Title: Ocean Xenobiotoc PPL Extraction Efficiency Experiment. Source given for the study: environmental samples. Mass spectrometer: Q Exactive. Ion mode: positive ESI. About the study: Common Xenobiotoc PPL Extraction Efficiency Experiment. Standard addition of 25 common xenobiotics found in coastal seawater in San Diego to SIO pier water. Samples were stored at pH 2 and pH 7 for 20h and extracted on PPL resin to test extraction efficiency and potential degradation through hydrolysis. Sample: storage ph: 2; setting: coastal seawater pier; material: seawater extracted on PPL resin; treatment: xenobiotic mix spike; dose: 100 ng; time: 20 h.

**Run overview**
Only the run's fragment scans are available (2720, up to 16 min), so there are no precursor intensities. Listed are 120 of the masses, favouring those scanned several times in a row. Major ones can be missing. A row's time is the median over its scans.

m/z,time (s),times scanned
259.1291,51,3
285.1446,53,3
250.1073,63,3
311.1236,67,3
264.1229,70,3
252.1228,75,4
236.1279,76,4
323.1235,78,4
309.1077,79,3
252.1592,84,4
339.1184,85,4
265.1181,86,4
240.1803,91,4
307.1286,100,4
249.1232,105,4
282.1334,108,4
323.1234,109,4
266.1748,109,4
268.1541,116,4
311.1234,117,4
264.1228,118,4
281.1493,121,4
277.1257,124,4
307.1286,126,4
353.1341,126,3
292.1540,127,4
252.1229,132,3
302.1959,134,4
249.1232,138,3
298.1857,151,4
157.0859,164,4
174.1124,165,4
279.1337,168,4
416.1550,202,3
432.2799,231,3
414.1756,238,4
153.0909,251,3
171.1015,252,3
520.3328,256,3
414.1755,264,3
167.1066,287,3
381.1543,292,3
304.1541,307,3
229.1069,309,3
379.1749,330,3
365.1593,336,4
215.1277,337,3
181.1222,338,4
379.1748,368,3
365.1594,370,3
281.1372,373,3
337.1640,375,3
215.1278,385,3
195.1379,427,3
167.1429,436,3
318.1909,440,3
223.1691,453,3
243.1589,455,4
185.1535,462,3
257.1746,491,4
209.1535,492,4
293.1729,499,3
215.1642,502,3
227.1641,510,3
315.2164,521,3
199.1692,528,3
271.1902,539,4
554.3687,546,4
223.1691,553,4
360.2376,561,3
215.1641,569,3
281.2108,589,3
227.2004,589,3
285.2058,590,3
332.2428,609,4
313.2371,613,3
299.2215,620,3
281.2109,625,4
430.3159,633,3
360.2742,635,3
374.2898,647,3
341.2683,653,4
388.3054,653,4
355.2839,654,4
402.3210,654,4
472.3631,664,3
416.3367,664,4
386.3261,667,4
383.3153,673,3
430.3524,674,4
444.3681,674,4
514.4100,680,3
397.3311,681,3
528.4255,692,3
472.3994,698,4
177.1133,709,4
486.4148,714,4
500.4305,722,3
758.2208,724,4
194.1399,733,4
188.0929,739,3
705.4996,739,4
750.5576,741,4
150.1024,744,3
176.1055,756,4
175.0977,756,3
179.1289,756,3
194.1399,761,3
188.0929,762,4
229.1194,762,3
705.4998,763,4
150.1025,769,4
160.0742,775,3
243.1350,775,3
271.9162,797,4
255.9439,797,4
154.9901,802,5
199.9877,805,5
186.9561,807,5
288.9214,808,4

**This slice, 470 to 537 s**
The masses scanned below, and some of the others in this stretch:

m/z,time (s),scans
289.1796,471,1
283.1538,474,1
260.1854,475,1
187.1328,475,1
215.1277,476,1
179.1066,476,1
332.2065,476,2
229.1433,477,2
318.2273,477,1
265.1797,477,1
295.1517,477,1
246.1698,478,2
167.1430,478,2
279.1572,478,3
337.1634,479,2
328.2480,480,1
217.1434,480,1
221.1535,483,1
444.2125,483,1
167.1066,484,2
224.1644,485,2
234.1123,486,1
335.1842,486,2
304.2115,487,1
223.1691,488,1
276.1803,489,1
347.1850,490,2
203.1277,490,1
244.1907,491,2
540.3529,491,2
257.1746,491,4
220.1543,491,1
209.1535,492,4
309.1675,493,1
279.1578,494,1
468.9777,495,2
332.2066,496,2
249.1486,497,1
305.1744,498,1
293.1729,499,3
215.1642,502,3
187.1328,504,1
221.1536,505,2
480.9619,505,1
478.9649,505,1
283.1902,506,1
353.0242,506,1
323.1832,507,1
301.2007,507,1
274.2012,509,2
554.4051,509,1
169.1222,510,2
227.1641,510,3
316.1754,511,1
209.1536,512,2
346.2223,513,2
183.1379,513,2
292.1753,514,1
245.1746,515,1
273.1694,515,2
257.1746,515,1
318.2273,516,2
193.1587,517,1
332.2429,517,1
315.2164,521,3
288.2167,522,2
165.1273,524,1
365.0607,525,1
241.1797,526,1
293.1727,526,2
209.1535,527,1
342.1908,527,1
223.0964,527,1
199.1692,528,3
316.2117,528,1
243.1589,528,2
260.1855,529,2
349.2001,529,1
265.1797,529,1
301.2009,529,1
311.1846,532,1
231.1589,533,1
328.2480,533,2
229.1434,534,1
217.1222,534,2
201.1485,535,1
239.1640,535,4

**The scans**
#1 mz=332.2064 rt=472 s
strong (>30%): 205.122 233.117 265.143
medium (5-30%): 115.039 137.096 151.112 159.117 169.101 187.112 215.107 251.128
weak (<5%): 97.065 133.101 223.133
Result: Ion C16H30NO6+, likely [M+NH4]+ of C16H26O6; structure open. Confidence 0.99.
Peak assignments:
265.143 C15H21O4+
251.128 C14H19O4+
233.117 C14H17O3+
223.133 C13H19O3+
215.107 C14H15O2+
205.122 C13H17O2+
187.112 C13H15O+
169.101 C13H13+
159.117 C12H15+
151.112 C10H15O+ (C6H15NO5 lost)
137.096 C9H13O+ (C7H17NO5 lost)
115.039 C5H7O3+
97.065 C6H9O+

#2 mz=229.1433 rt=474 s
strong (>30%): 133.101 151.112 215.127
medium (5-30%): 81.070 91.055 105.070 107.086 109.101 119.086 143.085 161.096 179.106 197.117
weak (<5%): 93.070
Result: Ion C12H21O4+, likely [M+H]+ of C12H20O4; structure open. Confidence 0.99.
Peak assignments:
215.127 C11H19O4+ (CH2 lost)
197.117 C11H17O3+ (CH4O lost)
179.106 C11H15O2+
161.096 C11H13O+
151.112 C10H15O+ (C2H6O3 lost)
143.085 C11H11+
119.086 C9H11+
109.101 C8H13+ (C4H8O4 lost)
107.086 C8H11+ (C4H10O4 lost)
105.070 C8H9+
93.070 C7H9+ (C5H12O4 lost)
91.055 C7H7+
81.070 C6H9+ (C6H12O4 lost)

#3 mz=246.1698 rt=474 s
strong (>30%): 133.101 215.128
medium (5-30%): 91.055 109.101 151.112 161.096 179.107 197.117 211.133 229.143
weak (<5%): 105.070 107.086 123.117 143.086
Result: Ion C12H24NO4+, likely [M+NH4]+ of C12H20O4; structure open. Confidence 0.99.
Peak assignments:
229.143 C12H21O4+ (NH3 lost)
215.128 C11H19O4+ (CH5N lost)
211.133 C12H19O3+ (H2O + NH3 lost)
197.117 C11H17O3+
179.107 C11H15O2+
161.096 C11H13O+
151.112 C10H15O+
109.101 C8H13+ (C4H11NO4 lost)
91.055 C7H7+
Structure candidates for C12H20O4 [M+NH4]+, most likely first:
COC(=O)CCCCCCC1CCC(=O)O1 (in silico) (0.06)
none of these (0.94)

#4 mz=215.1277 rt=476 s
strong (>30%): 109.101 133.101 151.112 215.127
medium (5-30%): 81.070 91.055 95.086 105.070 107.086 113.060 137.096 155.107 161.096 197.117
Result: The ion is C11H19O4+. Confidence 1.00.
Peak assignments:
215.127 precursor
197.117 C11H17O3+ (H2O lost)
161.096 C11H13O+ (3 H2O lost)
155.107 C9H15O2+ (C2H4O2 lost)
151.112 C10H15O+ (CH2O2 + H2O lost)
137.096 C9H13O+ (C2H6O3 lost)
113.060 C6H9O2+ (C5H10O2 lost)
109.101 C8H13+ (C3H6O4 lost)
107.086 C8H11+ (C3H8O4 lost)
105.070 C8H9+
95.086 C7H11+ (C4H8O4 lost)
91.055 C7H7+
81.070 C6H9+ (C5H10O4 lost)

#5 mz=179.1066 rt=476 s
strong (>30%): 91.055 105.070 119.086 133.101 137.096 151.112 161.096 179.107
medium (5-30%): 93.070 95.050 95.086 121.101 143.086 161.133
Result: The ion is C11H15O2+. May be an in-source fragment. Confidence 1.00.
Peak assignments:
179.107 precursor
161.096 C11H13O+ (H2O lost)
151.112 C10H15O+ (CO lost)
143.086 C11H11+ (2 H2O lost)
137.096 C9H13O+ (C2H2O lost)
119.086 C9H11+ (C2H4O2 lost)
105.070 C8H9+ (C3H6O2 lost)
95.086 C7H11+ (C4H4O2 lost)
95.050 C6H7O+ (C5H8O lost)
93.070 C7H9+ (C4H6O2 lost)
91.055 C7H7+ (C4H8O2 lost)

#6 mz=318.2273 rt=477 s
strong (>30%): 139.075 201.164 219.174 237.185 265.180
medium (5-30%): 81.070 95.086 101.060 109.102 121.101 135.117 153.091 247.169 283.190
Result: The ion is C16H32NO5+. Confidence 1.00.
Peak assignments:
283.190 C16H27O4+ (H2O + NH3 lost)
265.180 C16H25O3+ (2 H2O + NH3 lost)
247.169 C16H23O2+
237.185 C15H25O2+
219.174 C15H23O+
201.164 C15H21+
153.091 C9H13O2+
139.075 C8H11O2+
135.117 C10H15+
109.102 C8H13+
101.060 C5H9O2+
95.086 C7H11+
81.070 C6H9+

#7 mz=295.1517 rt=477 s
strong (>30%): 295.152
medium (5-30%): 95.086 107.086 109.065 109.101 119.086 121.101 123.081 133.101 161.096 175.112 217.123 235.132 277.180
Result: The ion is C14H24NaO5+. Another ion of the same compound would help confirm this. Confidence 0.93.
Peak assignments:
295.152 precursor
217.123 C14H17O2+
175.112 C12H15O+
161.096 C11H13O+
119.086 C9H11+
109.101 C8H13+ (C6H11NaO5 lost)
109.065 C7H9O+ (C7H15NaO4 lost)
107.086 C8H11+ (C6H13NaO5 lost)
95.086 C7H11+

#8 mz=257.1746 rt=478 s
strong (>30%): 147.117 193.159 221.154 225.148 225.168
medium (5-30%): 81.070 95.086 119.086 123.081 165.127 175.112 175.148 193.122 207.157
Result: Ion C14H25O4+, likely [M+H]+ of C14H24O4; structure open. Confidence 0.93.
Peak assignments:
225.148 C13H21O3+ (CH4O lost)
221.154 C14H21O2+ (2 H2O lost)
193.159 C13H21O+ (CH2O2 + H2O lost)
193.122 C12H17O2+
175.148 C13H19+
175.112 C12H15O+
165.127 C11H17O+ (C3H8O3 lost)
147.117 C11H15+
119.086 C9H11+
95.086 C7H11+ (C7H14O4 lost)
81.070 C6H9+ (C8H16O4 lost)

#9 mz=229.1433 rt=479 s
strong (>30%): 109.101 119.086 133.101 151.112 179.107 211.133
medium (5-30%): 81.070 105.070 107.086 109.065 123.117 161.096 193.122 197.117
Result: The ion is C12H21O4+. Confidence 1.00.
Peak assignments:
211.133 C12H19O3+ (H2O lost)
197.117 C11H17O3+ (CH4O lost)
193.122 C12H17O2+ (2 H2O lost)
179.107 C11H15O2+
161.096 C11H13O+
151.112 C10H15O+ (C2H6O3 lost)
123.117 C9H15+ (C3H6O4 lost)
119.086 C9H11+
109.101 C8H13+ (C4H8O4 lost)
109.065 C7H9O+ (C5H12O3 lost)
107.086 C8H11+ (C4H10O4 lost)
105.070 C8H9+
81.070 C6H9+ (C6H12O4 lost)

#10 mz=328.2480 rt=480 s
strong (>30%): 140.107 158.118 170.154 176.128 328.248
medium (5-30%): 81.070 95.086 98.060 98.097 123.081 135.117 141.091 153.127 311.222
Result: The ion is C18H34NO4+. Confidence 1.00.
Peak assignments:
328.248 precursor
311.222 C18H31O4+ (NH3 lost)
176.128 C8H18NO3+ (C10H16O lost)
170.154 C10H20NO+ (C8H14O3 lost)
158.118 C8H16NO2+ (C10H18O2 lost)
153.127 C10H17O+ (C8H17NO3 lost)
141.091 C8H13O2+ (C10H21NO2 lost)
140.107 C8H14NO+ (C10H20O3 lost)
135.117 C10H15+ (C8H19NO4 lost)
98.097 C6H12N+
98.060 C5H8NO+
95.086 C7H11+
81.070 C6H9+

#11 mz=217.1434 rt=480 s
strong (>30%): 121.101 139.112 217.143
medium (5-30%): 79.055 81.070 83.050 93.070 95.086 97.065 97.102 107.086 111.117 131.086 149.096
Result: Level 2: 10-Methoxy-10-oxodecanoic acid | C11H20O4 | [M+H]+ | COC(=O)CCCCCCCCC(=O)O.
Peak assignments:
217.143 precursor
149.096 C10H13O+
139.112 C9H15O+ (C2H6O3 lost)
131.086 C10H11+
111.117 C8H15+ (C3H6O4 lost)
107.086 C8H11+
97.102 C7H13+ (C4H8O4 lost)
97.065 C6H9O+ (C5H12O3 lost)
95.086 C7H11+ (C4H10O4 lost)
93.070 C7H9+
83.050 C5H7O+ (C6H14O3 lost)
81.070 C6H9+ (C5H12O4 lost)
79.055 C6H7+

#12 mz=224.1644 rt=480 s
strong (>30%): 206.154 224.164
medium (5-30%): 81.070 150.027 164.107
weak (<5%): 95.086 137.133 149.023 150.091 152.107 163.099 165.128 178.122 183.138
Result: The ion is C13H22NO2+. Confidence 1.00.
Peak assignments:
224.164 precursor
206.154 C13H20NO+ (H2O lost)
183.138 C11H19O2+ (C2H3N lost)
164.107 C10H14NO+ (C3H8O lost)
152.107 C9H14NO+ (C4H8O lost)
150.091 C9H12NO+ (C4H10O lost)
137.133 C10H17+ (C3H5NO2 lost)
95.086 C7H11+ (C6H11NO2 lost)
81.070 C6H9+ (C7H13NO2 lost)

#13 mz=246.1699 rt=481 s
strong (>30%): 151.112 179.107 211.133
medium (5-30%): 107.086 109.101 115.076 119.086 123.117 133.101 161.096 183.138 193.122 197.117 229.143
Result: Ion C12H24NO4+, likely [M+NH4]+ of C12H20O4; structure open. Confidence 0.99.
Peak assignments:
229.143 C12H21O4+ (NH3 lost)
211.133 C12H19O3+ (H2O + NH3 lost)
197.117 C11H17O3+
193.122 C12H17O2+ (2 H2O + NH3 lost)
183.138 C11H19O2+ (CH5NO2 lost)
179.107 C11H15O2+
161.096 C11H13O+
151.112 C10H15O+
123.117 C9H15+ (C3H9NO4 lost)
119.086 C9H11+
115.076 C6H11O2+ (C6H13NO2 lost)
109.101 C8H13+ (C4H11NO4 lost)
107.086 C8H11+

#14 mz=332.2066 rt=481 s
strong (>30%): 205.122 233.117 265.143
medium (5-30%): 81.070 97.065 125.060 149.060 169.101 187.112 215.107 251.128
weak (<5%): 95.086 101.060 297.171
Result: Ion C16H30NO6+, likely [M+NH4]+ of C16H26O6; structure open. Confidence 0.97.
Peak assignments:
297.171 C16H25O5+ (H2O + NH3 lost)
265.143 C15H21O4+
251.128 C14H19O4+
233.117 C14H17O3+
215.107 C14H15O2+
205.122 C13H17O2+
187.112 C13H15O+
169.101 C13H13+
149.060 C9H9O2+
125.060 C7H9O2+
101.060 C5H9O2+
97.065 C6H9O+
95.086 C7H11+
81.070 C6H9+

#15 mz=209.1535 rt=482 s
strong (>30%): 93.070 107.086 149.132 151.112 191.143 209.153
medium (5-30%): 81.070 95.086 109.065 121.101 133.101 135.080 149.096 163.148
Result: The ion is C13H21O2+. Confidence 1.00.
Peak assignments:
209.153 precursor
191.143 C13H19O+ (H2O lost)
163.148 C12H19+ (CH2O2 lost)
151.112 C10H15O+ (C3H6O lost)
149.132 C11H17+ (C2H4O2 lost)
149.096 C10H13O+ (C3H8O lost)
135.080 C9H11O+ (C4H10O lost)
109.065 C7H9O+ (C6H12O lost)
107.086 C8H11+ (C5H10O2 lost)
95.086 C7H11+ (C6H10O2 lost)
93.070 C7H9+ (C6H12O2 lost)
81.070 C6H9+ (C7H12O2 lost)

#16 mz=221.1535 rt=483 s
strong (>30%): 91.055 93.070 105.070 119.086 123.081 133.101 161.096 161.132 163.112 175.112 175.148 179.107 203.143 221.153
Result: The ion is C14H21O2+. Confidence 1.00.
Peak assignments:
221.153 precursor
203.143 C14H19O+ (H2O lost)
179.107 C11H15O2+ (C3H6 lost)
175.148 C13H19+ (CH2O2 lost)
175.112 C12H15O+ (C2H6O lost)
163.112 C11H15O+ (C3H6O lost)
161.132 C12H17+ (C2H4O2 lost)
161.096 C11H13O+ (C3H8O lost)
119.086 C9H11+ (C5H10O2 lost)
105.070 C8H9+ (C6H12O2 lost)
93.070 C7H9+ (C7H12O2 lost)
91.055 C7H7+ (C7H14O2 lost)

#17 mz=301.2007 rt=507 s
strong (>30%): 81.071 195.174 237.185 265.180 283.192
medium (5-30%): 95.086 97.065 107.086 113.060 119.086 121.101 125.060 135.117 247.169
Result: Ion C16H29O5+, likely [M+H]+ of C16H28O5; structure open. Confidence 0.89.
Peak assignments:
283.192 C16H27O4+ (H2O lost)
265.180 C16H25O3+ (2 H2O lost)
247.169 C16H23O2+ (3 H2O lost)
237.185 C15H25O2+ (CH2O2 + H2O lost)
195.174 C13H23O+ (C3H6O4 lost)
135.117 C10H15+ (C6H14O5 lost)
125.060 C7H9O2+ (C9H20O3 lost)
119.086 C9H11+
113.060 C6H9O2+ (C10H20O3 lost)
107.086 C8H11+ (C8H18O5 lost)
97.065 C6H9O+
95.086 C7H11+
81.071 C6H9+
Structure candidates for C16H28O5 [M+H]+, most likely first:
3-oxohexadecanedioic acid, O=C(O)CCCCCCCCCCCCC(=O)CC(=O)O (0.13)
O=C(O)CCCCCCCCCCCC(=O)CCC(=O)O (in silico) (0.05)
none of these (0.82)

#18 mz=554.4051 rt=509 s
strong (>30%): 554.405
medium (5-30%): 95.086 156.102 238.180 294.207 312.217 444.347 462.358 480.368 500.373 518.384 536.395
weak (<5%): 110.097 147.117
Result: Ion C31H56NO7+, likely [M+H]+ of C31H55NO7; structure open. Confidence 0.89.
Peak assignments:
554.405 precursor
536.395 C31H54NO6+ (H2O lost)
518.384 C31H52NO5+ (2 H2O lost)
462.358 C28H48NO4+ (C3H8O3 lost)
444.347 C28H46NO3+
312.217 C17H30NO4+
294.207 C17H28NO3+
238.180 C14H24NO2+
156.102 C8H14NO2+
147.117 C11H15+
110.097 C7H12N+
95.086 C7H11+

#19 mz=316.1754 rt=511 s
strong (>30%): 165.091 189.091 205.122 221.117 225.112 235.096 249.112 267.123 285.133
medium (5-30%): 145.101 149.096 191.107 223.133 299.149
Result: The ion is C15H26NO6+. Confidence 1.00.
Peak assignments:
299.149 C15H23O6+ (NH3 lost)
285.133 C14H21O6+ (CH5N lost)
267.123 C14H19O5+
249.112 C14H17O4+
235.096 C13H15O4+
225.112 C12H17O4+ (C3H9NO2 lost)
223.133 C13H19O3+ (C2H7NO3 lost)
221.117 C13H17O3+
205.122 C13H17O2+
191.107 C12H15O2+
189.091 C12H13O2+
165.091 C10H13O2+ (C5H13NO4 lost)
149.096 C10H13O+ (C5H13NO5 lost)
145.101 C11H13+

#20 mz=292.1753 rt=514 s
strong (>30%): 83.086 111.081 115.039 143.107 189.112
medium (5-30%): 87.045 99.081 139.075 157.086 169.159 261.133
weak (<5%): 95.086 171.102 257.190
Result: The ion is C13H26NO6+. Confidence 0.99.
Peak assignments:
261.133 C12H21O6+ (CH5N lost)
189.112 C9H17O4+ (C4H9NO2 lost)
171.102 C9H15O3+ (C4H11NO3 lost)
169.159 C11H21O+ (C2H5NO5 lost)
157.086 C8H13O3+ (C5H13NO3 lost)
143.107 C8H15O2+ (C5H11NO4 lost)
139.075 C8H11O2+
115.039 C5H7O3+ (C8H19NO3 lost)
111.081 C7H11O+ (C6H15NO5 lost)
99.081 C6H11O+ (C7H15NO5 lost)
87.045 C4H7O2+
83.086 C6H11+

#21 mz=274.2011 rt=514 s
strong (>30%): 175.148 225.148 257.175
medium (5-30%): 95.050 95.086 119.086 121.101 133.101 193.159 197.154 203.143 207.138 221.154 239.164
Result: Ion C14H28NO4+, likely [M+NH4]+ of C14H24O4; structure open. Confidence 0.90.
Peak assignments:
257.175 C14H25O4+ (NH3 lost)
239.164 C14H23O3+ (H2O + NH3 lost)
225.148 C13H21O3+
221.154 C14H21O2+ (2 H2O + NH3 lost)
207.138 C13H19O2+
203.143 C14H19O+
197.154 C12H21O2+ (C2H7NO2 lost)
193.159 C13H21O+
175.148 C13H19+
119.086 C9H11+
95.086 C7H11+ (C7H17NO4 lost)
95.050 C6H7O+

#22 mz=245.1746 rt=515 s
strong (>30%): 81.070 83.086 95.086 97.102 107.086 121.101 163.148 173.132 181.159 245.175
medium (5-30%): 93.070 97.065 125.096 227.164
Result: C13H24O4, [M+H]+: Brassylic acid or an isomer (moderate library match). O=C(O)CCCCCCCCCCCC(=O)O Shorthand FA 13:1;O2. The spectrum does not place double bonds or branches.
Peak assignments:
245.175 precursor
227.164 C13H23O3+ (H2O lost)
181.159 C12H21O+ (CH2O2 + H2O lost)
173.132 C13H17+
163.148 C12H19+
125.096 C8H13O+ (C5H12O3 lost)
107.086 C8H11+
97.102 C7H13+ (C6H12O4 lost)
97.065 C6H9O+ (C7H16O3 lost)
95.086 C7H11+ (C6H14O4 lost)
93.070 C7H9+
83.086 C6H11+ (C7H14O4 lost)
81.070 C6H9+ (C7H16O4 lost)

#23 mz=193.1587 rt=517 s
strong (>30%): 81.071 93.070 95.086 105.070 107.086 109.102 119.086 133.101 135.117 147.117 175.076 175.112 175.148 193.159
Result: The ion is C13H21O+. Confidence 1.00.
Peak assignments:
193.159 precursor
175.148 C13H19+ (H2O lost)
147.117 C11H15+ (C2H6O lost)
135.117 C10H15+ (C3H6O lost)
119.086 C9H11+ (C4H10O lost)
109.102 C8H13+ (C5H8O lost)
107.086 C8H11+ (C5H10O lost)
105.070 C8H9+ (C5H12O lost)
95.086 C7H11+ (C6H10O lost)
93.070 C7H9+ (C6H12O lost)
81.071 C6H9+ (C7H12O lost)

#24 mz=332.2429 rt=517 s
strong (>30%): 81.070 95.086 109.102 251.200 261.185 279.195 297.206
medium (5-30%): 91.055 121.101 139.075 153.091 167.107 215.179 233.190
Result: The ion is C17H34NO5+. Confidence 1.00. Class: Fatty Acyls.
Peak assignments:
297.206 C17H29O4+ (H2O + NH3 lost)
279.195 C17H27O3+ (2 H2O + NH3 lost)
261.185 C17H25O2+
251.200 C16H27O2+
233.190 C16H25O+
215.179 C16H23+
167.107 C10H15O2+
153.091 C9H13O2+
139.075 C8H11O2+
109.102 C8H13+
95.086 C7H11+
91.055 C7H7+
81.070 C6H9+

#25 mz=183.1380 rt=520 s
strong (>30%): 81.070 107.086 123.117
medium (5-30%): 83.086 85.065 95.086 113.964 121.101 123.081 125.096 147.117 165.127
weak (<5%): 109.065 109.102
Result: Ion C11H19O2+, likely [M+H]+ of C11H18O2; structure open. Confidence 0.92.
Peak assignments:
165.127 C11H17O+ (H2O lost)
147.117 C11H15+ (2 H2O lost)
125.096 C8H13O+ (C3H6O lost)
123.117 C9H15+ (C2H4O2 lost)
109.065 C7H9O+ (C4H10O lost)
107.086 C8H11+ (C3H8O2 lost)
95.086 C7H11+ (C4H8O2 lost)
85.065 C5H9O+ (C6H10O lost)
83.086 C6H11+ (C5H8O2 lost)
81.070 C6H9+ (C5H10O2 lost)

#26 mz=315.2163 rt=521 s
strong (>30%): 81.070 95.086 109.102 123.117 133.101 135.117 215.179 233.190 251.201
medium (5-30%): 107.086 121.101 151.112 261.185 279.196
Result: Ion C17H31O5+, likely [M+H]+ of C17H30O5; structure open. Confidence 0.91. Class: Fatty Acyls.
Peak assignments:
279.196 C17H27O3+ (2 H2O lost)
261.185 C17H25O2+ (3 H2O lost)
251.201 C16H27O2+ (CH2O2 + H2O lost)
233.190 C16H25O+
215.179 C16H23+
151.112 C10H15O+ (C7H16O4 lost)
135.117 C10H15+ (C7H16O5 lost)
123.117 C9H15+ (C8H16O5 lost)
109.102 C8H13+
107.086 C8H11+
95.086 C7H11+
81.070 C6H9+

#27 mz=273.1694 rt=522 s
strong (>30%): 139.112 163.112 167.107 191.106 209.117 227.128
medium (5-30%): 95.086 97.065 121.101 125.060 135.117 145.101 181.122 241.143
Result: Ion C14H25O5+, likely [M+H]+ of C14H24O5; structure open. Confidence 1.00.
Peak assignments:
241.143 C13H21O4+ (CH4O lost)
227.128 C12H19O4+ (C2H6O lost)
209.117 C12H17O3+
191.106 C12H15O2+
181.122 C11H17O2+ (C3H8O3 lost)
167.107 C10H15O2+ (C4H10O3 lost)
163.112 C11H15O+
145.101 C11H13+
139.112 C9H15O+ (C5H10O4 lost)
135.117 C10H15+ (C4H10O5 lost)
125.060 C7H9O2+ (C7H16O3 lost)
97.065 C6H9O+ (C8H16O4 lost)
95.086 C7H11+ (C7H14O5 lost)

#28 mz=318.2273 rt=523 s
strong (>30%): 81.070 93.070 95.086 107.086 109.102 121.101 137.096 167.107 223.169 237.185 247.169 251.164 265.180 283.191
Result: The ion is C16H32NO5+. Confidence 1.00.
Peak assignments:
283.191 C16H27O4+ (H2O + NH3 lost)
265.180 C16H25O3+ (2 H2O + NH3 lost)
251.164 C15H23O3+
247.169 C16H23O2+
237.185 C15H25O2+
223.169 C14H23O2+
167.107 C10H15O2+
137.096 C9H13O+
109.102 C8H13+
107.086 C8H11+
95.086 C7H11+
93.070 C7H9+
81.070 C6H9+

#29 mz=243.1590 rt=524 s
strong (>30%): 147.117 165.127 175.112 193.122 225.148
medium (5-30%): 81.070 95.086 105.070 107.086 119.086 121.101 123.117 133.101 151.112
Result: Ion C13H23O4+, likely [M+H]+ of C13H22O4; structure open. Confidence 0.97.
Peak assignments:
225.148 C13H21O3+ (H2O lost)
193.122 C12H17O2+
175.112 C12H15O+
165.127 C11H17O+ (C2H6O3 lost)
151.112 C10H15O+ (C3H8O3 lost)
147.117 C11H15+
123.117 C9H15+ (C4H8O4 lost)
119.086 C9H11+
107.086 C8H11+ (C5H12O4 lost)
105.070 C8H9+
95.086 C7H11+ (C6H12O4 lost)
81.070 C6H9+ (C7H14O4 lost)

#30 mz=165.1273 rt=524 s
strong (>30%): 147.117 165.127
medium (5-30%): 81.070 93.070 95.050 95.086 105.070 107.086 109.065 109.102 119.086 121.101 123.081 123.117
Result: The ion is C11H17O+. Confidence 1.00. Class: Organooxygen compounds.
Peak assignments:
165.127 precursor
147.117 C11H15+ (H2O lost)
123.117 C9H15+ (C2H2O lost)
119.086 C9H11+ (C2H6O lost)
109.102 C8H13+ (C3H4O lost)
109.065 C7H9O+ (C4H8 lost)
107.086 C8H11+ (C3H6O lost)
105.070 C8H9+ (C3H8O lost)
95.086 C7H11+ (C4H6O lost)
95.050 C6H7O+ (C5H10 lost)
93.070 C7H9+ (C4H8O lost)
81.070 C6H9+ (C5H8O lost)

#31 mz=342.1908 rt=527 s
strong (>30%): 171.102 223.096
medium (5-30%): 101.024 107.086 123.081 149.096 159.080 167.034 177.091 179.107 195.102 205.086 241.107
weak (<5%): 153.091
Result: Ion C17H28NO6+, likely [M+NH4]+ of C17H24O6; structure open. Confidence 0.90.
Peak assignments:
241.107 C12H17O5+ (C5H11NO lost)
223.096 C12H15O4+ (C5H13NO2 lost)
195.102 C11H15O3+ (C6H13NO3 lost)
179.107 C11H15O2+ (C6H13NO4 lost)
177.091 C11H13O2+ (C6H15NO4 lost)
171.102 C9H15O3+ (C8H13NO3 lost)
167.034 C8H7O4+ (C9H21NO2 lost)
159.080 C11H11O+
153.091 C9H13O2+ (C8H15NO4 lost)
149.096 C10H13O+ (C7H15NO5 lost)
107.086 C8H11+
101.024 C4H5O3+

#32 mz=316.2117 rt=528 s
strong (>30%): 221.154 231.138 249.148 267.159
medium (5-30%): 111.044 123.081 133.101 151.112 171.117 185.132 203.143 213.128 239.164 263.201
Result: Ion C16H30NO5+, likely [M+NH4]+ of C16H26O5; structure open. Confidence 0.97.
Peak assignments:
267.159 C15H23O4+
249.148 C15H21O3+
239.164 C14H23O3+ (C2H7NO2 lost)
231.138 C15H19O2+
221.154 C14H21O2+
213.128 C15H17O+
203.143 C14H19O+
185.132 C14H17+
171.117 C13H15+
151.112 C10H15O+ (C6H15NO4 lost)
111.044 C6H7O2+

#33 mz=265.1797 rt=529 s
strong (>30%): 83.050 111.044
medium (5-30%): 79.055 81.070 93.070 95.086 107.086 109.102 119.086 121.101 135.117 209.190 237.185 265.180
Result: The ion is C16H25O3+. Confidence 0.99.
Peak assignments:
265.180 precursor
237.185 C15H25O2+ (CO lost)
209.190 C14H25O+ (C2O2 lost)
135.117 C10H15+ (C6H10O3 lost)
119.086 C9H11+ (C7H14O3 lost)
111.044 C6H7O2+ (C10H18O lost)
109.102 C8H13+ (C8H12O3 lost)
107.086 C8H11+ (C8H14O3 lost)
95.086 C7H11+ (C9H14O3 lost)
93.070 C7H9+ (C9H16O3 lost)
83.050 C5H7O+ (C11H18O2 lost)
81.070 C6H9+ (C10H16O3 lost)
79.055 C6H7+ (C10H18O3 lost)

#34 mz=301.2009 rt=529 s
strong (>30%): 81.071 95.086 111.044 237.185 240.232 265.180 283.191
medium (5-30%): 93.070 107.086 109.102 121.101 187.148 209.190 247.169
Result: Ion C16H29O5+, likely [M+H]+ of C16H28O5; structure open. Confidence 0.88.
Peak assignments:
283.191 C16H27O4+ (H2O lost)
265.180 C16H25O3+ (2 H2O lost)
247.169 C16H23O2+ (3 H2O lost)
237.185 C15H25O2+ (CH2O2 + H2O lost)
209.190 C14H25O+ (C2H4O4 lost)
187.148 C14H19+
111.044 C6H7O2+ (C10H22O3 lost)
109.102 C8H13+ (C8H16O5 lost)
107.086 C8H11+ (C8H18O5 lost)
95.086 C7H11+
93.070 C7H9+
81.071 C6H9+
Structure candidates for C16H28O5 [M+H]+, most likely first:
3-oxohexadecanedioic acid, O=C(O)CCCCCCCCCCCCC(=O)CC(=O)O (0.13)
O=C(O)CCCCCCCCCCCC(=O)CCC(=O)O (in silico) (0.05)
none of these (0.82)

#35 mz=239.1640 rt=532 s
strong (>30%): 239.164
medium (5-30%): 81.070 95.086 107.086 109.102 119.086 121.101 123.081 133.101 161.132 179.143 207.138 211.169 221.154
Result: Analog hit: 5-hydroxyculmorin | CC1(C)C(O)CCC2(C)C3C(O)CC2(C)C(O)C31 | [M+H-H2O]+ | delta +1.9793 | +O -CH2. Ion formula C14H23O3+. The scaffold is a hypothesis.
Peak assignments:
239.164 precursor
221.154 C14H21O2+ (H2O lost)
179.143 C12H19O+ (C2H4O2 lost)
161.132 C12H17+ (C2H6O3 lost)
119.086 C9H11+ (C5H12O3 lost)
109.102 C8H13+ (C6H10O3 lost)
107.086 C8H11+ (C6H12O3 lost)
95.086 C7H11+ (C7H12O3 lost)
81.070 C6H9+ (C8H14O3 lost)

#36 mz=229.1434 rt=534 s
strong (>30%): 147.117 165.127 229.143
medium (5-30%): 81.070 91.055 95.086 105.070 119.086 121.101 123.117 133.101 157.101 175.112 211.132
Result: Level 3: C12H20O4 | [M+H]+ | FA 12:2;O2 or isomer. The places of the oxygens and of any double bond are not determined.
Peak assignments:
229.143 precursor
175.112 C12H15O+ (3 H2O lost)
165.127 C11H17O+ (CH2O2 + H2O lost)
157.101 C12H13+
147.117 C11H15+
123.117 C9H15+ (C3H6O4 lost)
119.086 C9H11+
105.070 C8H9+
95.086 C7H11+ (C5H10O4 lost)
91.055 C7H7+
81.070 C6H9+ (C6H12O4 lost)

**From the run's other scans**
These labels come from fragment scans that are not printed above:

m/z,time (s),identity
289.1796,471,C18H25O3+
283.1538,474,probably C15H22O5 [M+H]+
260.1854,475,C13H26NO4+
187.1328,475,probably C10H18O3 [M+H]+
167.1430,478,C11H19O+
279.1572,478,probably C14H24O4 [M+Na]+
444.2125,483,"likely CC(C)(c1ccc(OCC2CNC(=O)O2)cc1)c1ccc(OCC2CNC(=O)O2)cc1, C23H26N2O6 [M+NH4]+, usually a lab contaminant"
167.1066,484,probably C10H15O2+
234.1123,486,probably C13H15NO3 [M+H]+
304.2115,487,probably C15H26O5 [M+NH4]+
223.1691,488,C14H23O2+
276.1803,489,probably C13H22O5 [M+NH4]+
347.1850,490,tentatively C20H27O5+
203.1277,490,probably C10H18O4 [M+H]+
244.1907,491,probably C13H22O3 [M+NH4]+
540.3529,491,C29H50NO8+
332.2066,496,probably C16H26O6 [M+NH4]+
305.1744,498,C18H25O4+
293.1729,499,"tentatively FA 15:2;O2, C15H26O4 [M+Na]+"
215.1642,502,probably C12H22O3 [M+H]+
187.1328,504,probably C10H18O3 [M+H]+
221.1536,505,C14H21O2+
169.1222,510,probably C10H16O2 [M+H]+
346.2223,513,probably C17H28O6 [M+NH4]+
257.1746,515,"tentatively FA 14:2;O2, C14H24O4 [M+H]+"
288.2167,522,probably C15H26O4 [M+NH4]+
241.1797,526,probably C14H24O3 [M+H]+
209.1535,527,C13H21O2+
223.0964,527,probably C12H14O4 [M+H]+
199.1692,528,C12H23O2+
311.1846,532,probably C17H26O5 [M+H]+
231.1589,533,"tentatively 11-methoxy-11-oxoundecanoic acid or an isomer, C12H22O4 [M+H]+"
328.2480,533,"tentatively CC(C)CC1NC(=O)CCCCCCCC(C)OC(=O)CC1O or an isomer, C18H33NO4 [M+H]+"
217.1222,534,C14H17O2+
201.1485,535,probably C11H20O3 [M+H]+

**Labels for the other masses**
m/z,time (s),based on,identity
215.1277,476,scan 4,C11H19O4+
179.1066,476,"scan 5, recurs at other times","C11H15O2+ (perhaps background, or a peak's tail)"
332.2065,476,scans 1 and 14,probably C16H26O6 [M+NH4]+
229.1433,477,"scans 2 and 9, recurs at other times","probably C12H20O4 [M+H]+ (perhaps background, or a peak's tail)"
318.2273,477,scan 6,C16H32NO5+
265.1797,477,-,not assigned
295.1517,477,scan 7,probably C14H24NaO5+
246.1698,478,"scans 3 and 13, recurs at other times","probably C12H20O4 [M+NH4]+ (perhaps background, or a peak's tail)"
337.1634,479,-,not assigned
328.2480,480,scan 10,C18H34NO4+
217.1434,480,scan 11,"putatively 10-Methoxy-10-oxodecanoic acid, C11H20O4 [M+H]+, usually a lab contaminant"
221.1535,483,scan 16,C14H21O2+
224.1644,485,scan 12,C13H22NO2+
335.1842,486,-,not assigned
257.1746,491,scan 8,probably C14H24O4 [M+H]+
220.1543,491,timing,probably [M+NH4]+ of the molecule that gives 203.1277 (C10H18O4)
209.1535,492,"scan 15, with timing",probably [M+H-H2O]+ of the molecule that gives 244.1907 (C13H22O3)
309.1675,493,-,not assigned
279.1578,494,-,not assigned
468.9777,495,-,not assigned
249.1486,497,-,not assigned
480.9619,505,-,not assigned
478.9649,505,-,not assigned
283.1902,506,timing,probably [M+H-H2O]+ of the molecule that gives 301.2007 (C16H28O5)
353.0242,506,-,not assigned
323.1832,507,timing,probably [M+Na]+ of the molecule that gives 301.2007 (C16H28O5)
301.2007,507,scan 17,probably C16H28O5 [M+H]+
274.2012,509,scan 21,probably C14H24O4 [M+NH4]+
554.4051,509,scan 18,probably C31H55NO7 [M+H]+
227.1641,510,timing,"probably [M+H-H2O]+ of the molecule that gives 245.1746 (tentatively Brassylic acid or an isomer), usually a lab contaminant"
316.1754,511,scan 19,C15H26NO6+
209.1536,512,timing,"probably [M+H-2H2O]+ of the molecule that gives 245.1746 (tentatively Brassylic acid or an isomer), usually a lab contaminant"
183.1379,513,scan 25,probably C11H18O2 [M+H]+
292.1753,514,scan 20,C13H26NO6+
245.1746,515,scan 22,"tentatively Brassylic acid or an isomer, C13H24O4 [M+H]+, usually a lab contaminant"
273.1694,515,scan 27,probably C14H24O5 [M+H]+
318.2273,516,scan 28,C16H32NO5+
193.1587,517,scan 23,C13H21O+
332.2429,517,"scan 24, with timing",probably [M+NH4]+ of the molecule that gives 315.2164 (C17H30O5)
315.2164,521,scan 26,probably C17H30O5 [M+H]+
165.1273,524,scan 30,C11H17O+
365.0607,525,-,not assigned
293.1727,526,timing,probably [M+Na]+ of the molecule that gives 288.2167 (C15H26O4)
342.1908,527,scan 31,probably C17H24O6 [M+NH4]+
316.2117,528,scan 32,probably C16H26O5 [M+NH4]+
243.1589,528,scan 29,probably C13H22O4 [M+H]+
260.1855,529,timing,probably [M+NH4]+ of the molecule that gives 243.1589 (C13H22O4)
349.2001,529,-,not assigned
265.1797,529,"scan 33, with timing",probably [M+H-2H2O]+ of the molecule that gives 301.2009 (C16H28O5)
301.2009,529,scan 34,probably C16H28O5 [M+H]+
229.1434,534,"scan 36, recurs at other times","tentatively FA 12:2;O2 or an isomer, C12H20O4 [M+H]+ (perhaps background, or a peak's tail)"
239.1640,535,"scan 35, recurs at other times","C14H23O3+ (perhaps background, or a peak's tail)"

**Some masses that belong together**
- At 490 s, 2 masses probably come from one molecule, C10H18O4: 203.1277 [M+H]+ and 220.1543 [M+NH4]+.
- At 491 s, 2 masses probably come from one molecule, C13H22O3: 244.1907 [M+NH4]+ and 209.1535 [M+H-H2O]+.
- At 507 s, 3 masses probably come from one molecule, C16H28O5: 301.2007 [M+H]+, 323.1832 [M+Na]+ and 283.1902 [M+H-H2O]+.
- At 515 s, 3 masses probably come from one molecule, tentatively Brassylic acid or an isomer (C13H24O4), usually a lab contaminant: 245.1746 [M+H]+, 227.1641 [M+H-H2O]+ and 209.1536 [M+H-2H2O]+.
- At 521 s, 2 masses probably come from one molecule, C17H30O5: 315.2164 [M+H]+ and 332.2429 [M+NH4]+.
- At 522 s, 2 masses probably come from one molecule, C15H26O4: 288.2167 [M+NH4]+ and 293.1727 [M+Na]+.
- At 528 s, 2 masses probably come from one molecule, C13H22O4: 243.1589 [M+H]+ and 260.1855 [M+NH4]+.
- At 529 s, 2 masses probably come from one molecule, C16H28O5: 301.2009 [M+H]+ and 265.1797 [M+H-2H2O]+.